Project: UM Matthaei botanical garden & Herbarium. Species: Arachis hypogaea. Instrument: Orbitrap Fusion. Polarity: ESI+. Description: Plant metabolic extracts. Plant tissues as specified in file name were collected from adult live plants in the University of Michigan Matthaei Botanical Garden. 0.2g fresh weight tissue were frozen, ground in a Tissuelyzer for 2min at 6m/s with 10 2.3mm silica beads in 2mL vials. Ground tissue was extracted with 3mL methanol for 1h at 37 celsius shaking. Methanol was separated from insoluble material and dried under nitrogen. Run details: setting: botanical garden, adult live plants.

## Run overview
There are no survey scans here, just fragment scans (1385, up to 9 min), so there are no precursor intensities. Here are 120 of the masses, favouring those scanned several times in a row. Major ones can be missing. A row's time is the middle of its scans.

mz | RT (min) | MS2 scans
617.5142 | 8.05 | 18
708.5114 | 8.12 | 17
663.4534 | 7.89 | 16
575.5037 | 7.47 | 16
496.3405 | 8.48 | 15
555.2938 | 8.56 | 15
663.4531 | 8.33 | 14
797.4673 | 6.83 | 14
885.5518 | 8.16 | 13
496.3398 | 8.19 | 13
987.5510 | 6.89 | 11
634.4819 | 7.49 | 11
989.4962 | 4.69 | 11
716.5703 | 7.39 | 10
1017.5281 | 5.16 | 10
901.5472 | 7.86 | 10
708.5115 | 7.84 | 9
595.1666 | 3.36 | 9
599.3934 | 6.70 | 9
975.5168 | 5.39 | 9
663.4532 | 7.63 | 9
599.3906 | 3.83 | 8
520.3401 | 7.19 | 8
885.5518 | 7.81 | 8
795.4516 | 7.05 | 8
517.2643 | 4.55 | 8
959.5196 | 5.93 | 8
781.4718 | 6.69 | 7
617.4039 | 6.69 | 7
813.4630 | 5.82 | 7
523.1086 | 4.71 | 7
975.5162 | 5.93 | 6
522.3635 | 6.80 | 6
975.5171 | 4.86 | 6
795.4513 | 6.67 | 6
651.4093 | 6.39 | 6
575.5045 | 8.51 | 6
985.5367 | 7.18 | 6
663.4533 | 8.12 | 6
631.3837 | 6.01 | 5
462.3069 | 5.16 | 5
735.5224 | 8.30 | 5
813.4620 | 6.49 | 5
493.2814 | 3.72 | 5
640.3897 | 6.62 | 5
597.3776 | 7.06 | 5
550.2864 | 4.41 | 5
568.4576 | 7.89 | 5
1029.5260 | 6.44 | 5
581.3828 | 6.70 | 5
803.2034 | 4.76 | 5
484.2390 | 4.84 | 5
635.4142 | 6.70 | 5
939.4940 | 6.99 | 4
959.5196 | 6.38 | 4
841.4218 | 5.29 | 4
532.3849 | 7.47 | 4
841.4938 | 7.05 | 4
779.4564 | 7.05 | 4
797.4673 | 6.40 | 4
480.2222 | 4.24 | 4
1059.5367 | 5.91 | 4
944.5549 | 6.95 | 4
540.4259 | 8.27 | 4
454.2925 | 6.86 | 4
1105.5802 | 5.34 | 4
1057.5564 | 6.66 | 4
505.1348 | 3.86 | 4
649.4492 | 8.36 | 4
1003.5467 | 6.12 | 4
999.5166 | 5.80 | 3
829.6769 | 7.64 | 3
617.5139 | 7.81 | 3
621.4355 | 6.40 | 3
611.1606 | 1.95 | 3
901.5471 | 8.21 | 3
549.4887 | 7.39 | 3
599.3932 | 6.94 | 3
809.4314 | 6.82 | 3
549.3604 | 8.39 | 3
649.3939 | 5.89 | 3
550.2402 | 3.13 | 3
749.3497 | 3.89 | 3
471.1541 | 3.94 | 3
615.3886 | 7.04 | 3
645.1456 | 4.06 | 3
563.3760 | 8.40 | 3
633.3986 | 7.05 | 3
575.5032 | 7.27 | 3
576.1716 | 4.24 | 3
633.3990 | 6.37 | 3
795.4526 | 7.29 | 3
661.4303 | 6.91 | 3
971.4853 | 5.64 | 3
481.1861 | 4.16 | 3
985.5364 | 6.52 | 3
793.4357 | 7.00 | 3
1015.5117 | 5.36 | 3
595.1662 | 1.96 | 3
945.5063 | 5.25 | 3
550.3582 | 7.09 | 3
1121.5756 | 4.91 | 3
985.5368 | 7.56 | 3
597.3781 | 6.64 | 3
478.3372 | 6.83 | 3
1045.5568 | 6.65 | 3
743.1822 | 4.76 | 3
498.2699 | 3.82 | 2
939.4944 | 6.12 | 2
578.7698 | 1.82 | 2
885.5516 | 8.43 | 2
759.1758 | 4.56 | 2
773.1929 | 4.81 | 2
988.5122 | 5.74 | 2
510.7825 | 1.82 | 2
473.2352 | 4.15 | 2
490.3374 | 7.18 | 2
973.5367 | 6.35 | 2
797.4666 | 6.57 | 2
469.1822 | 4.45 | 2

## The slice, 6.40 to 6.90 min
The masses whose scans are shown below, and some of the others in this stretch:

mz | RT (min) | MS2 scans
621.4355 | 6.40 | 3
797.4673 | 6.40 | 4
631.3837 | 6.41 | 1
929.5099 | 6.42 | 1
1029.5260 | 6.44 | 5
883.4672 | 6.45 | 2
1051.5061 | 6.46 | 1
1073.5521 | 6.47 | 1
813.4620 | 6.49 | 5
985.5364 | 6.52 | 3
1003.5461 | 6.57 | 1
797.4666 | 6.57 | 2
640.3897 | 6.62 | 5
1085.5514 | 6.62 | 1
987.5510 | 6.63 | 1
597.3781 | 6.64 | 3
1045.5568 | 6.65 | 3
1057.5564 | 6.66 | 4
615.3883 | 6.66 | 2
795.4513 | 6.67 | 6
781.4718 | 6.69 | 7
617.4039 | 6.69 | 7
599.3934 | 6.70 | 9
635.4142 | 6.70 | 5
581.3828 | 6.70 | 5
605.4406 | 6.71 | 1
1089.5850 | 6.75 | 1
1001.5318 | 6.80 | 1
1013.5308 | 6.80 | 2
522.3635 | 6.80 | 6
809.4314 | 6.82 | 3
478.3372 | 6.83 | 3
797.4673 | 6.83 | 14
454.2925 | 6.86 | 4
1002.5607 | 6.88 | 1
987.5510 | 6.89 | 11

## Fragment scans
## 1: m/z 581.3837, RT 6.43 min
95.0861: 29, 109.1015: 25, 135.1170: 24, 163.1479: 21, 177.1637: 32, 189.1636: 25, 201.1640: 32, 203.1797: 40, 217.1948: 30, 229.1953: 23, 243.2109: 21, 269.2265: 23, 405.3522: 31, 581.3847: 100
Tentative composition C36H53O6+.
Annotated peaks:
- m/z 581.3847 C36H53O6+ precursor
- m/z 405.3522 C30H45+
- m/z 269.2265 C20H29+
- m/z 243.2109 C18H27+
- m/z 229.1953 C17H25+
- m/z 217.1948 C16H25+
- m/z 203.1797 C15H23+
- m/z 201.1640 C15H21+
- m/z 177.1637 C13H21+
- m/z 163.1479 C12H19+
- m/z 135.1170 C10H15+
- m/z 109.1015 C8H13+
- m/z 95.0861 C7H11+

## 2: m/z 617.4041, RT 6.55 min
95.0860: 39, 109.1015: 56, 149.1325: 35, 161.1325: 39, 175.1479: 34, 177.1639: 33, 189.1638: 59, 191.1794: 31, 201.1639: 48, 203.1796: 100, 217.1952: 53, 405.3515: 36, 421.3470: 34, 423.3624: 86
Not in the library, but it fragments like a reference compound (CC(=O)OCC1(C)C(OC(C)=O)CCC2(C)CC3CCC4C(=CC(=O)C5C(C)(C)C(OC(C)=O)CCC45C)CC3(C)CC21) offset by +18.0106 = +H2O. 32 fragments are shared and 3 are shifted. That gives C36H57O8+. Reads as water added: a hydrated form, or a less dehydrated ion of the same compound. Treat the relationship as a lead only.
Annotated peaks:
- m/z 423.3624 C30H47O+
- m/z 405.3515 C30H45+
- m/z 217.1952 C16H25+
- m/z 203.1796 C15H23+
- m/z 201.1639 C15H21+
- m/z 191.1794 C14H23+
- m/z 177.1639 C13H21+
- m/z 175.1479 C13H19+
- m/z 161.1325 C12H17+
- m/z 149.1325 C11H17+
- m/z 109.1015 C8H13+
- m/z 95.0860 C7H11+

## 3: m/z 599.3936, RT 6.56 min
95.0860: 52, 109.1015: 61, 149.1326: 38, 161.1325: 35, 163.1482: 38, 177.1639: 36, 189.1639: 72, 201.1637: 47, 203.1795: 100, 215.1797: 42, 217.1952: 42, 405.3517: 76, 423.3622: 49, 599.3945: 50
Composition C36H55O7+; not identified further.
Annotated peaks:
- m/z 599.3945 C36H55O7+ precursor
- m/z 423.3622 C30H47O+
- m/z 405.3517 C30H45+
- m/z 217.1952 C16H25+
- m/z 215.1797 C16H23+
- m/z 203.1795 C15H23+
- m/z 201.1637 C15H21+
- m/z 177.1639 C13H21+
- m/z 163.1482 C12H19+
- m/z 161.1325 C12H17+
- m/z 149.1326 C11H17+
- m/z 109.1015 C8H13+
- m/z 95.0860 C7H11+

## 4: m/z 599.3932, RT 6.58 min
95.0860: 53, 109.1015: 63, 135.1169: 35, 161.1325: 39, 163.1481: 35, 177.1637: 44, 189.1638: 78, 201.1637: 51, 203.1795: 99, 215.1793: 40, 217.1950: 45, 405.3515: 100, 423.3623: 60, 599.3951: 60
Composition C36H55O7+; not identified further.
Annotated peaks:
- m/z 599.3951 C36H55O7+ precursor
- m/z 423.3623 C30H47O+
- m/z 405.3515 C30H45+
- m/z 217.1950 C16H25+
- m/z 215.1793 C16H23+
- m/z 203.1795 C15H23+
- m/z 201.1637 C15H21+
- m/z 177.1637 C13H21+
- m/z 163.1481 C12H19+
- m/z 161.1325 C12H17+
- m/z 135.1169 C10H15+
- m/z 109.1015 C8H13+
- m/z 95.0860 C7H11+

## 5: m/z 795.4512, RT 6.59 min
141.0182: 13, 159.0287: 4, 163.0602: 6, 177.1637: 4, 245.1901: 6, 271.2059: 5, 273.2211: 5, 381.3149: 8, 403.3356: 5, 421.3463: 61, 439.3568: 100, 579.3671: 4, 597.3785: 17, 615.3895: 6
Composition C42H67O14+; not identified further.
Annotated peaks:
- m/z 615.3895 C36H55O8+
- m/z 597.3785 C36H53O7+
- m/z 439.3568 C30H47O2+
- m/z 421.3463 C30H45O+
- m/z 403.3356 C30H43+
- m/z 381.3149 C27H41O+
- m/z 273.2211 C19H29O+
- m/z 271.2059 C19H27O+
- m/z 245.1901 C17H25O+
- m/z 177.1637 C13H21+
- m/z 163.0602 C6H11O5+
- m/z 159.0287 C6H7O5+
- m/z 141.0182 C6H5O4+

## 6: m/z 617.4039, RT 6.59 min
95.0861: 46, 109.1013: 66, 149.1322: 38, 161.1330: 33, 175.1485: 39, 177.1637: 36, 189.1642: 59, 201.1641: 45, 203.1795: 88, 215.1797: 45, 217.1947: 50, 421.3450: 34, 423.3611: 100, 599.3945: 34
Composition C36H57O8+; not identified further.
Annotated peaks:
- m/z 599.3945 C36H55O7+ (H2O lost)
- m/z 423.3611 C30H47O+
- m/z 421.3450 C30H45O+
- m/z 217.1947 C16H25+
- m/z 215.1797 C16H23+
- m/z 203.1795 C15H23+
- m/z 201.1641 C15H21+
- m/z 177.1637 C13H21+
- m/z 175.1485 C13H19+
- m/z 161.1330 C12H17+
- m/z 149.1322 C11H17+
- m/z 109.1013 C8H13+
- m/z 95.0861 C7H11+
Ranked candidates for C36H58O9 [M+H-H2O]+:
- soyasapogenol B 3-O-beta-glucuronide, CC1(C)CC(O)C2(C)CCC3(C)C(=CCC4C5(C)CCC(OC6OC(C(=O)O)C(O)C(O)C6O)C(C)(CO)C5CCC43C)C2C1 (0.22)
- other (0.78)

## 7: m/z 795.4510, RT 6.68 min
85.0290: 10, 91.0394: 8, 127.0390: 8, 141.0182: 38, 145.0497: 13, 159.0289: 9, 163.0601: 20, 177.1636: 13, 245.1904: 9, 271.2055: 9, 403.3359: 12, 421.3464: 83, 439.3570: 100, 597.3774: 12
C42H67O14+; most likely C42H66O14 as [M+H]+. No structure assigned.
Annotated peaks:
- m/z 597.3774 C36H53O7+
- m/z 439.3570 C30H47O2+
- m/z 421.3464 C30H45O+
- m/z 403.3359 C30H43+
- m/z 271.2055 C19H27O+
- m/z 245.1904 C17H25O+
- m/z 177.1636 C13H21+
- m/z 163.0601 C6H11O5+
- m/z 159.0289 C6H7O5+
- m/z 145.0497 C6H9O4+
- m/z 141.0182 C6H5O4+
- m/z 127.0390 C6H7O3+
- m/z 91.0394 C3H7O3+
- m/z 85.0290 C4H5O2+
Ranked candidates for C42H66O14 [M+H]+:
- CC1(C)CC(=O)C2(C)CCC3(C)C(=CCC4C5(C)CCC(OC6OC(C(=O)O)C(O)C(O)C6OC6OC(CO)C(O)C(O)C6O)C(C)(CO)C5CCC43C)C2C1 (0.11)
- other (0.89)

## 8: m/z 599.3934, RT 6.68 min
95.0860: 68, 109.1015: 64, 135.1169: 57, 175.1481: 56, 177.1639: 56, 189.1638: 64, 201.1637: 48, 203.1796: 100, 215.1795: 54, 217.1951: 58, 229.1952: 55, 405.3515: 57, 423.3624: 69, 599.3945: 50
Composition C36H55O7+; not identified further.
Annotated peaks:
- m/z 599.3945 C36H55O7+ precursor
- m/z 423.3624 C30H47O+
- m/z 405.3515 C30H45+
- m/z 229.1952 C17H25+
- m/z 217.1951 C16H25+
- m/z 215.1795 C16H23+
- m/z 203.1796 C15H23+
- m/z 201.1637 C15H21+
- m/z 177.1639 C13H21+
- m/z 175.1481 C13H19+
- m/z 135.1169 C10H15+
- m/z 109.1015 C8H13+
- m/z 95.0860 C7H11+

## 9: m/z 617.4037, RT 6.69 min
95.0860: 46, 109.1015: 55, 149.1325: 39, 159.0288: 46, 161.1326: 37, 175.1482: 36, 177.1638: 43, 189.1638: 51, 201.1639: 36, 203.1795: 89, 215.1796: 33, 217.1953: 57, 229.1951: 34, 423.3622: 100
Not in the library, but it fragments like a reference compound (CC(=O)OCC1(C)C(OC(C)=O)CCC2(C)CC3CCC4C(=CC(=O)C5C(C)(C)C(OC(C)=O)CCC45C)CC3(C)CC21) offset by +18.0106 = +H2O. (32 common, 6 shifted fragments) That gives C36H57O8+. Reads as water added: a hydrated form, or a less dehydrated ion of the same compound. The formula is firmer than the structure.
Annotated peaks:
- m/z 423.3622 C30H47O+
- m/z 229.1951 C17H25+
- m/z 217.1953 C16H25+
- m/z 215.1796 C16H23+
- m/z 203.1795 C15H23+
- m/z 201.1639 C15H21+
- m/z 177.1638 C13H21+
- m/z 175.1482 C13H19+
- m/z 161.1326 C12H17+
- m/z 159.0288 C6H7O5+
- m/z 149.1325 C11H17+
- m/z 109.1015 C8H13+
- m/z 95.0860 C7H11+

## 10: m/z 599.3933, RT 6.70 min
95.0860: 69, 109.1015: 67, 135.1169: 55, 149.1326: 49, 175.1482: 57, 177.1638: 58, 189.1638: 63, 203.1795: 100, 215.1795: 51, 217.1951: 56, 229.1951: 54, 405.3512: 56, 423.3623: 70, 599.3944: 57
Composition C36H55O7+; not identified further.
Annotated peaks:
- m/z 599.3944 C36H55O7+ precursor
- m/z 423.3623 C30H47O+
- m/z 405.3512 C30H45+
- m/z 229.1951 C17H25+
- m/z 217.1951 C16H25+
- m/z 215.1795 C16H23+
- m/z 203.1795 C15H23+
- m/z 177.1638 C13H21+
- m/z 175.1482 C13H19+
- m/z 149.1326 C11H17+
- m/z 135.1169 C10H15+
- m/z 109.1015 C8H13+
- m/z 95.0860 C7H11+

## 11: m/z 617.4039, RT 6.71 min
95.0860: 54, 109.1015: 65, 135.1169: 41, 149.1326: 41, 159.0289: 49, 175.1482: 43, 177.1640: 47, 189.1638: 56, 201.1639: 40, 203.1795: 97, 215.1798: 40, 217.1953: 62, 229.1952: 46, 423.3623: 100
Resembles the [M+H]+ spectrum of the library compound (CC(=O)OCC1(C)C(OC(C)=O)CCC2(C)CC3CCC4C(=CC(=O)C5C(C)(C)C(OC(C)=O)CCC45C)CC3(C)CC21, m/z 599.3942); the precursor differs by +H2O. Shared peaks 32, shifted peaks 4. That gives C36H57O8+. Most simply water added: a hydrated form, or a less dehydrated ion of the same compound, position undetermined. The formula is firmer than the structure.
Annotated peaks:
- m/z 423.3623 C30H47O+
- m/z 229.1952 C17H25+
- m/z 217.1953 C16H25+
- m/z 215.1798 C16H23+
- m/z 203.1795 C15H23+
- m/z 201.1639 C15H21+
- m/z 177.1640 C13H21+
- m/z 175.1482 C13H19+
- m/z 159.0289 C6H7O5+
- m/z 149.1326 C11H17+
- m/z 135.1169 C10H15+
- m/z 109.1015 C8H13+
- m/z 95.0860 C7H11+

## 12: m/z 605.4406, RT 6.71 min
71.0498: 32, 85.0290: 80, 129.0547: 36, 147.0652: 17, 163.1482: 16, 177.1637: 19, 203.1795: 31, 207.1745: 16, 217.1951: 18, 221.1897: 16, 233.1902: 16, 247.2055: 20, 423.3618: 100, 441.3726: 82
C36H61O7+; most likely C36H60O7 as [M+H]+. No structure assigned.
Annotated peaks:
- m/z 441.3726 C30H49O2+
- m/z 423.3618 C30H47O+
- m/z 247.2055 C17H27O+
- m/z 233.1902 C16H25O+
- m/z 221.1897 C15H25O+
- m/z 217.1951 C16H25+
- m/z 207.1745 C14H23O+
- m/z 203.1795 C15H23+
- m/z 177.1637 C13H21+
- m/z 163.1482 C12H19+
- m/z 147.0652 C6H11O4+
- m/z 129.0547 C6H9O3+
- m/z 85.0290 C4H5O2+
- m/z 71.0498 C4H7O+

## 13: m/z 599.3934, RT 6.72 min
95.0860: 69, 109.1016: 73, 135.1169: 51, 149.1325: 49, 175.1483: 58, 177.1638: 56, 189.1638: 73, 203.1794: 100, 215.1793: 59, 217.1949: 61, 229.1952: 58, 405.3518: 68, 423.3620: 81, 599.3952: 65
Composition C36H55O7+; not identified further.
Annotated peaks:
- m/z 599.3952 C36H55O7+ precursor
- m/z 423.3620 C30H47O+
- m/z 405.3518 C30H45+
- m/z 229.1952 C17H25+
- m/z 217.1949 C16H25+
- m/z 215.1793 C16H23+
- m/z 203.1794 C15H23+
- m/z 177.1638 C13H21+
- m/z 175.1483 C13H19+
- m/z 149.1325 C11H17+
- m/z 135.1169 C10H15+
- m/z 109.1016 C8H13+
- m/z 95.0860 C7H11+

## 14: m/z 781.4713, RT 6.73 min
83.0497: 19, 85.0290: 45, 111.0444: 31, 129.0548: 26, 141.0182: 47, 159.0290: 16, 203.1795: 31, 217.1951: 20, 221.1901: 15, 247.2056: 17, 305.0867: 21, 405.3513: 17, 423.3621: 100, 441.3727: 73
C42H69O13+; most likely C42H68O13 as [M+H]+. No structure assigned.
Annotated peaks:
- m/z 441.3727 C30H49O2+
- m/z 423.3621 C30H47O+
- m/z 405.3513 C30H45+
- m/z 305.0867 C12H17O9+
- m/z 247.2056 C17H27O+
- m/z 221.1901 C15H25O+
- m/z 217.1951 C16H25+
- m/z 203.1795 C15H23+
- m/z 159.0290 C6H7O5+
- m/z 141.0182 C6H5O4+
- m/z 129.0548 C6H9O3+
- m/z 111.0444 C6H7O2+
- m/z 85.0290 C4H5O2+
- m/z 83.0497 C5H7O+

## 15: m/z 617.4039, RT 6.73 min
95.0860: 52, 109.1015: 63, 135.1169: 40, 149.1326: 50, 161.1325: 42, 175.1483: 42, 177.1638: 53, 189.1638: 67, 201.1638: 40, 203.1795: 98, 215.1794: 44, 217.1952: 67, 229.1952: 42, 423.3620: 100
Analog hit: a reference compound | CC(=O)OCC1(C)C(OC(C)=O)CCC2(C)CC3CCC4C(=CC(=O)C5C(C)(C)C(OC(C)=O)CCC45C)CC3(C)CC21 | [M+H]+ | delta +18.0106 | +H2O. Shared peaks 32, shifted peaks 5. Ion formula C36H57O8+. Most simply water added: a hydrated form, or a less dehydrated ion of the same compound, position undetermined. Treat the relationship as a lead only.
Annotated peaks:
- m/z 423.3620 C30H47O+
- m/z 229.1952 C17H25+
- m/z 217.1952 C16H25+
- m/z 215.1794 C16H23+
- m/z 203.1795 C15H23+
- m/z 201.1638 C15H21+
- m/z 177.1638 C13H21+
- m/z 175.1483 C13H19+
- m/z 161.1325 C12H17+
- m/z 149.1326 C11H17+
- m/z 135.1169 C10H15+
- m/z 109.1015 C8H13+
- m/z 95.0860 C7H11+

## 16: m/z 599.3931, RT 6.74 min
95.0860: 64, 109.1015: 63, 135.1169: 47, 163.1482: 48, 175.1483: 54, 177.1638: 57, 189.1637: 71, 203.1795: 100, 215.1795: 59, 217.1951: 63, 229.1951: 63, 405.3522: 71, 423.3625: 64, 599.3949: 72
Composition C36H55O7+; not identified further.
Annotated peaks:
- m/z 599.3949 C36H55O7+ precursor
- m/z 423.3625 C30H47O+
- m/z 405.3522 C30H45+
- m/z 229.1951 C17H25+
- m/z 217.1951 C16H25+
- m/z 215.1795 C16H23+
- m/z 203.1795 C15H23+
- m/z 177.1638 C13H21+
- m/z 175.1483 C13H19+
- m/z 163.1482 C12H19+
- m/z 135.1169 C10H15+
- m/z 109.1015 C8H13+
- m/z 95.0860 C7H11+

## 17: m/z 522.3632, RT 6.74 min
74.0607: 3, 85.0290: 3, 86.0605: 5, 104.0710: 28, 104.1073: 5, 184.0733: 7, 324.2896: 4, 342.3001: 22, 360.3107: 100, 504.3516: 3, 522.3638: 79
C26H52NO9+; most likely C26H51NO9 as [M+H]+. No structure assigned. Class: Fatty Acyls.
Annotated peaks:
- m/z 522.3638 C26H52NO9+ precursor
- m/z 360.3107 C20H42NO4+
- m/z 342.3001 C20H40NO3+
- m/z 104.1073 C5H14NO+
- m/z 104.0710 C4H10NO2+
- m/z 86.0605 C4H8NO+

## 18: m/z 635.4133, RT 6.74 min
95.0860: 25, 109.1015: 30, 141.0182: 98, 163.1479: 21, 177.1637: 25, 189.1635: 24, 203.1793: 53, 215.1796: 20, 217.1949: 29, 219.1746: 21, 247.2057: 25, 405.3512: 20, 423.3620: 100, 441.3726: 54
C36H59O9+; most likely C36H58O9 as [M+H]+. No structure assigned.
Annotated peaks:
- m/z 441.3726 C30H49O2+
- m/z 423.3620 C30H47O+
- m/z 405.3512 C30H45+
- m/z 247.2057 C17H27O+
- m/z 219.1746 C15H23O+
- m/z 217.1949 C16H25+
- m/z 215.1796 C16H23+
- m/z 203.1793 C15H23+
- m/z 177.1637 C13H21+
- m/z 163.1479 C12H19+
- m/z 141.0182 C6H5O4+
- m/z 109.1015 C8H13+
- m/z 95.0860 C7H11+
Ranked candidates for C36H58O9 [M+H]+:
- soyasapogenol B 3-O-beta-glucuronide, CC1(C)CC(O)C2(C)CCC3(C)C(=CCC4C5(C)CCC(OC6OC(C(=O)O)C(O)C(O)C6O)C(C)(CO)C5CCC43C)C2C1 (0.17)
- other (0.83)

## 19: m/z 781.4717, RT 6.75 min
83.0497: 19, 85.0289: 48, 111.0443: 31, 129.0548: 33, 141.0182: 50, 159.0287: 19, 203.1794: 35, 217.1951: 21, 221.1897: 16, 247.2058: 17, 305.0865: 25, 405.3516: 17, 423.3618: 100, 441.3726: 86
C42H69O13+; most likely C42H68O13 as [M+H]+. No structure assigned. Class: Prenol lipids.
Annotated peaks:
- m/z 441.3726 C30H49O2+
- m/z 423.3618 C30H47O+
- m/z 405.3516 C30H45+
- m/z 305.0865 C12H17O9+
- m/z 247.2058 C17H27O+
- m/z 221.1897 C15H25O+
- m/z 217.1951 C16H25+
- m/z 203.1794 C15H23+
- m/z 159.0287 C6H7O5+
- m/z 141.0182 C6H5O4+
- m/z 129.0548 C6H9O3+
- m/z 111.0443 C6H7O2+
- m/z 85.0289 C4H5O2+
- m/z 83.0497 C5H7O+

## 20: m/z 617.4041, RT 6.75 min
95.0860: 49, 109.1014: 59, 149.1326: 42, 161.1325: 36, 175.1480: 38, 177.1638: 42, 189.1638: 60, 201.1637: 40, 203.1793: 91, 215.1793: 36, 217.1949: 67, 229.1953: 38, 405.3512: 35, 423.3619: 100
Elutes with scan 18, and together they fit one molecule, C36H58O9, as [M+H]+ there and [M+H-H2O]+ here. The ion is then C36H57O8+.
Annotated peaks:
- m/z 423.3619 C30H47O+
- m/z 405.3512 C30H45+
- m/z 229.1953 C17H25+
- m/z 217.1949 C16H25+
- m/z 215.1793 C16H23+
- m/z 203.1793 C15H23+
- m/z 201.1637 C15H21+
- m/z 177.1638 C13H21+
- m/z 175.1480 C13H19+
- m/z 161.1325 C12H17+
- m/z 149.1326 C11H17+
- m/z 109.1014 C8H13+
- m/z 95.0860 C7H11+

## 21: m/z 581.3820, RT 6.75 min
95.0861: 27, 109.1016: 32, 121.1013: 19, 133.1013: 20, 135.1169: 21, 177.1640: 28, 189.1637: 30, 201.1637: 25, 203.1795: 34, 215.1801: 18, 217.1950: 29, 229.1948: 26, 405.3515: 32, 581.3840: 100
Tentative composition C36H53O6+.
Annotated peaks:
- m/z 581.3840 C36H53O6+ precursor
- m/z 405.3515 C30H45+
- m/z 229.1948 C17H25+
- m/z 217.1950 C16H25+
- m/z 215.1801 C16H23+
- m/z 203.1795 C15H23+
- m/z 201.1637 C15H21+
- m/z 177.1640 C13H21+
- m/z 135.1169 C10H15+
- m/z 133.1013 C10H13+
- m/z 121.1013 C9H13+
- m/z 109.1016 C8H13+
- m/z 95.0861 C7H11+

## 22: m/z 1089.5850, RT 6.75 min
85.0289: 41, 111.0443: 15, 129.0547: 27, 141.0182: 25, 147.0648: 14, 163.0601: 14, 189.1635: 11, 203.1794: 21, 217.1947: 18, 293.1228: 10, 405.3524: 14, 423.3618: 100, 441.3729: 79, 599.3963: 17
[M+H]+ of C54H88O22; a weak lead is CC1OC(OC2C(OC3C(OC4CCC5(C)C(CCC6(C)C5CC=C5C7CC(C)(C)CC(OC8OC(C)C(O)C(O)C8O)C7(C)CCC56C)C4(C)CO)OC(C(=O)O)C(O)C3O)OC(CO)C(O)C2O)C(O)C(O)C1O or something close to it.
Annotated peaks:
- m/z 599.3963 C36H55O7+
- m/z 441.3729 C30H49O2+
- m/z 423.3618 C30H47O+
- m/z 405.3524 C30H45+
- m/z 293.1228 C12H21O8+
- m/z 217.1947 C16H25+
- m/z 203.1794 C15H23+
- m/z 163.0601 C6H11O5+
- m/z 147.0648 C6H11O4+
- m/z 141.0182 C6H5O4+
- m/z 129.0547 C6H9O3+
- m/z 111.0443 C6H7O2+
- m/z 85.0289 C4H5O2+

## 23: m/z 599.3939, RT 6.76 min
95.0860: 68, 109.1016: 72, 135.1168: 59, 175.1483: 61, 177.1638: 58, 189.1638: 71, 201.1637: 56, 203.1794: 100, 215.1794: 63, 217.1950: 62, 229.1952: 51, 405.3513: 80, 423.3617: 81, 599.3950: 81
Appears at about the same time as scan 18, and the two masses fit one molecule, C36H58O9, as [M+H]+ there and [M+H-2H2O]+ here. That would make the ion C36H55O7+.
Annotated peaks:
- m/z 599.3950 C36H55O7+ precursor
- m/z 423.3617 C30H47O+
- m/z 405.3513 C30H45+
- m/z 229.1952 C17H25+
- m/z 217.1950 C16H25+
- m/z 215.1794 C16H23+
- m/z 203.1794 C15H23+
- m/z 201.1637 C15H21+
- m/z 177.1638 C13H21+
- m/z 175.1483 C13H19+
- m/z 135.1168 C10H15+
- m/z 109.1016 C8H13+
- m/z 95.0860 C7H11+

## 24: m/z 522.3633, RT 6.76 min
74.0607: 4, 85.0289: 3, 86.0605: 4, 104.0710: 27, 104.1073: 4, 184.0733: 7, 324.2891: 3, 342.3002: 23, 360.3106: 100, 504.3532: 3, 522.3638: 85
C26H52NO9+; most likely C26H51NO9 as [M+H]+. No structure assigned.
Annotated peaks:
- m/z 522.3638 C26H52NO9+ precursor
- m/z 360.3106 C20H42NO4+
- m/z 342.3002 C20H40NO3+
- m/z 104.0710 C4H10NO2+
- m/z 86.0605 C4H8NO+

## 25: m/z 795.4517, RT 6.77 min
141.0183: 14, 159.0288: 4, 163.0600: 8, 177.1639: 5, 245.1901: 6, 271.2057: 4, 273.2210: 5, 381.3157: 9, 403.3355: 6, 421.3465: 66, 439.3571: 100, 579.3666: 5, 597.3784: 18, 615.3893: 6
Composition C42H67O14+; not identified further.
Annotated peaks:
- m/z 615.3893 C36H55O8+
- m/z 597.3784 C36H53O7+
- m/z 439.3571 C30H47O2+
- m/z 421.3465 C30H45O+
- m/z 403.3355 C30H43+
- m/z 381.3157 C27H41O+
- m/z 273.2210 C19H29O+
- m/z 271.2057 C19H27O+
- m/z 245.1901 C17H25O+
- m/z 177.1639 C13H21+
- m/z 163.0600 C6H11O5+
- m/z 141.0183 C6H5O4+

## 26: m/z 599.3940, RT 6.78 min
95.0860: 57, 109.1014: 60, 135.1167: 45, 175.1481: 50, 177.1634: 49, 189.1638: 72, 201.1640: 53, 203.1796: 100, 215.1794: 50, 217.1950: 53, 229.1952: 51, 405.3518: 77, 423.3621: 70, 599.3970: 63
Appears at about the same time as scan 18, and together they fit one molecule, C36H58O9, as [M+H]+ there and [M+H-2H2O]+ here. So this ion is probably C36H55O7+.
Annotated peaks:
- m/z 599.3970 C36H55O7+ precursor
- m/z 423.3621 C30H47O+
- m/z 405.3518 C30H45+
- m/z 229.1952 C17H25+
- m/z 217.1950 C16H25+
- m/z 215.1794 C16H23+
- m/z 203.1796 C15H23+
- m/z 201.1640 C15H21+
- m/z 177.1634 C13H21+
- m/z 175.1481 C13H19+
- m/z 135.1167 C10H15+
- m/z 109.1014 C8H13+
- m/z 95.0860 C7H11+

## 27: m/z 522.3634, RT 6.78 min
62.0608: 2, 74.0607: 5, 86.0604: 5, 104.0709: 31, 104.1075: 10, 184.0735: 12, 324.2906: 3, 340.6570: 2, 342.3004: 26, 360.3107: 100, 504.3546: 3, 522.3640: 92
C26H52NO9+; most likely C26H51NO9 as [M+H]+. No structure assigned. Class: Fatty Acyls.
Annotated peaks:
- m/z 522.3640 C26H52NO9+ precursor
- m/z 360.3107 C20H42NO4+
- m/z 342.3004 C20H40NO3+
- m/z 104.1075 C5H14NO+
- m/z 104.0709 C4H10NO2+
- m/z 86.0604 C4H8NO+
- m/z 74.0607 C3H8NO+

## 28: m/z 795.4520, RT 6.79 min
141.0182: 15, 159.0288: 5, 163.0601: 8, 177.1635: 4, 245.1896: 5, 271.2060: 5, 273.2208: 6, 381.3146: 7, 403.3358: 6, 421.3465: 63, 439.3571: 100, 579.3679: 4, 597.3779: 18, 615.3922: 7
Composition C42H67O14+; not identified further.
Annotated peaks:
- m/z 615.3922 C36H55O8+
- m/z 597.3779 C36H53O7+
- m/z 439.3571 C30H47O2+
- m/z 421.3465 C30H45O+
- m/z 403.3358 C30H43+
- m/z 381.3146 C27H41O+
- m/z 273.2208 C19H29O+
- m/z 271.2060 C19H27O+
- m/z 245.1896 C17H25O+
- m/z 163.0601 C6H11O5+
- m/z 159.0288 C6H7O5+
- m/z 141.0182 C6H5O4+

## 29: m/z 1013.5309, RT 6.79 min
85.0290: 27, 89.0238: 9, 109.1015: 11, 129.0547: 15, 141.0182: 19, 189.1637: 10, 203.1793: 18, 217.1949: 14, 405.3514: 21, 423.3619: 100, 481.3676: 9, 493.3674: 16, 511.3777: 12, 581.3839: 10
Composition C51H81O20+; not identified further.
Annotated peaks:
- m/z 581.3839 C36H53O6+
- m/z 511.3777 C33H51O4+
- m/z 493.3674 C33H49O3+
- m/z 481.3676 C32H49O3+
- m/z 423.3619 C30H47O+
- m/z 405.3514 C30H45+
- m/z 217.1949 C16H25+
- m/z 203.1793 C15H23+
- m/z 141.0182 C6H5O4+
- m/z 129.0547 C6H9O3+
- m/z 109.1015 C8H13+
- m/z 89.0238 C3H5O3+
- m/z 85.0290 C4H5O2+
Ranked candidates for C51H80O20 [M+H]+:
- CC1OC(OC2C(OC3C(OC4CCC5(C)C(CCC6(C)C5CC=C5C7CC(C)(C)CC(OC=CC(=O)O)C7(C)CCC56C)C4(C)CO)OC(C(=O)O)C(O)C3O)OC(CO)C(O)C2O)C(O)C(O)C1O (0.20)
- other (0.80)

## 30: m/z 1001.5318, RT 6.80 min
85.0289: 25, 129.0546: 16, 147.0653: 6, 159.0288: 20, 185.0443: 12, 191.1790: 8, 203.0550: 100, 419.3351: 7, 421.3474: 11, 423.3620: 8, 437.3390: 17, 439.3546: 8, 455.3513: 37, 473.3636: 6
C50H81O20+; most likely C50H80O20 as [M+H]+. No structure assigned.
Annotated peaks:
- m/z 473.3636 C30H49O4+
- m/z 455.3513 C30H47O3+
- m/z 423.3620 C30H47O+
- m/z 421.3474 C30H45O+
- m/z 203.0550 C8H11O6+
- m/z 191.1790 C14H23+
- m/z 185.0443 C8H9O5+
- m/z 159.0288 C6H7O5+
- m/z 147.0653 C6H11O4+
- m/z 129.0546 C6H9O3+
- m/z 85.0289 C4H5O2+

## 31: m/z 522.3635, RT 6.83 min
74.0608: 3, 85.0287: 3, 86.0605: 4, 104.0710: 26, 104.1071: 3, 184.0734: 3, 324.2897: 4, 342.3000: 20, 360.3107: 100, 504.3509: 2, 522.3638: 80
C26H52NO9+; most likely C26H51NO9 as [M+H]+. No structure assigned. Class: Fatty Acyls.
Annotated peaks:
- m/z 522.3638 C26H52NO9+ precursor
- m/z 360.3107 C20H42NO4+
- m/z 342.3000 C20H40NO3+
- m/z 104.0710 C4H10NO2+
- m/z 86.0605 C4H8NO+

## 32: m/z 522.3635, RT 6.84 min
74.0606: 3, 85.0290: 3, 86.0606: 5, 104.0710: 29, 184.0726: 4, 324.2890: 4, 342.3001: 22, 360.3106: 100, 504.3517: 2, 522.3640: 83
C26H52NO9+; most likely C26H51NO9 as [M+H]+. No structure assigned. Class: Fatty Acyls.
Annotated peaks:
- m/z 522.3640 C26H52NO9+ precursor
- m/z 360.3106 C20H42NO4+
- m/z 342.3001 C20H40NO3+
- m/z 104.0710 C4H10NO2+
- m/z 86.0606 C4H8NO+

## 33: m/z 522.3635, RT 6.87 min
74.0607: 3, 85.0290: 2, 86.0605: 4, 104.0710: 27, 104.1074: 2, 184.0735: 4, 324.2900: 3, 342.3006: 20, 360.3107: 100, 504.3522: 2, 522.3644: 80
C26H52NO9+; most likely C26H51NO9 as [M+H]+. No structure assigned. Class: Fatty Acyls.
Annotated peaks:
- m/z 522.3644 C26H52NO9+ precursor
- m/z 360.3107 C20H42NO4+
- m/z 342.3006 C20H40NO3+
- m/z 104.0710 C4H10NO2+
- m/z 86.0605 C4H8NO+

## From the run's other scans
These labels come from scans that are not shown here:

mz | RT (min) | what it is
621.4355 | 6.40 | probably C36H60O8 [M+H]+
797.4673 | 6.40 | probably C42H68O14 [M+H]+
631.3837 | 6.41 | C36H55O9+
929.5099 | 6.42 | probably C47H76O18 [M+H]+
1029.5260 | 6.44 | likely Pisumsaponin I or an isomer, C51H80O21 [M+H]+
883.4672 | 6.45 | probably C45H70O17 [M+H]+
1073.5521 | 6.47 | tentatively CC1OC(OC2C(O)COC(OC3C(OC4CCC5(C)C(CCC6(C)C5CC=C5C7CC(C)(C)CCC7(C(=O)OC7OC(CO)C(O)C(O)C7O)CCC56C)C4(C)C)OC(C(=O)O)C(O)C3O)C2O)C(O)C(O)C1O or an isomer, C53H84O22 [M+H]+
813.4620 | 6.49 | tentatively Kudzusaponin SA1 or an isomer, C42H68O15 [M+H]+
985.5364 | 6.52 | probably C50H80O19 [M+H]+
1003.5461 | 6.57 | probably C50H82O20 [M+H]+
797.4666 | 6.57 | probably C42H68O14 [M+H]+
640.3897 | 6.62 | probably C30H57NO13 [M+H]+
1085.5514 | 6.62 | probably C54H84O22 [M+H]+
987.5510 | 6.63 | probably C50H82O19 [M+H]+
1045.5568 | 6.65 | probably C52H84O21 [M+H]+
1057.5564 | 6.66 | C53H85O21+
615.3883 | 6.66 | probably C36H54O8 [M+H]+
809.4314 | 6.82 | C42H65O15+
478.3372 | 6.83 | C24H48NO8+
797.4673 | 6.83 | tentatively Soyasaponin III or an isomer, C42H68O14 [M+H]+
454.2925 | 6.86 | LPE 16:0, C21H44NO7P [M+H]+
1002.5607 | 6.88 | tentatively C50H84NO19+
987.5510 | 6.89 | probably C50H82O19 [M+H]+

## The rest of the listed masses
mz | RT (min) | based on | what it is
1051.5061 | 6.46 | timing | probably [M+Na]+ of the molecule that gives 1029.5260 (likely Pisumsaponin I or an isomer)
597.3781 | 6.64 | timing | probably [M+H-H2O]+ of the molecule that gives 615.3883 (C36H54O8)
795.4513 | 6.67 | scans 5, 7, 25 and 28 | probably C42H66O14 [M+H]+
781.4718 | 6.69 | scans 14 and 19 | probably C42H68O13 [M+H]+
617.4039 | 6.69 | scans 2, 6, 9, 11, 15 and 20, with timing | probably [M+H-H2O]+ of the molecule that gives 635.4142 (C36H58O9)
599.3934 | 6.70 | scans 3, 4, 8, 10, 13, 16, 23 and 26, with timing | probably [M+H-2H2O]+ of the molecule that gives 635.4142 (C36H58O9)
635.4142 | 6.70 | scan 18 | probably C36H58O9 [M+H]+
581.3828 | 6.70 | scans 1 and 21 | tentatively C36H53O6+
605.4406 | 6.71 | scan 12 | probably C36H60O7 [M+H]+
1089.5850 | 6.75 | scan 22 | tentatively CC1OC(OC2C(OC3C(OC4CCC5(C)C(CCC6(C)C5CC=C5C7CC(C)(C)CC(OC8OC(C)C(O)C(O)C8O)C7(C)CCC56C)C4(C)CO)OC(C(=O)O)C(O)C3O)OC(CO)C(O)C2O)C(O)C(O)C1O or an isomer, C54H88O22 [M+H]+
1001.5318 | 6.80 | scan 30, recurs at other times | probably C50H80O20 [M+H]+ (perhaps background, or a peak's tail)
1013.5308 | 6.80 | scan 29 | C51H81O20+
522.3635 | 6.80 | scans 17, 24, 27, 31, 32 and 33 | probably C26H51NO9 [M+H]+

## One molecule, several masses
- At 6.44 min, 2 masses probably come from one molecule, likely Pisumsaponin I or an isomer (C51H80O21): 1029.5260 [M+H]+ and 1051.5061 [M+Na]+.
- At 6.66 min, 2 masses probably come from one molecule, C36H54O8: 615.3883 [M+H]+ and 597.3781 [M+H-H2O]+.
- At 6.70 min, 3 masses probably come from one molecule, C36H58O9: 635.4142 [M+H]+, 617.4039 [M+H-H2O]+ and 599.3934 [M+H-2H2O]+.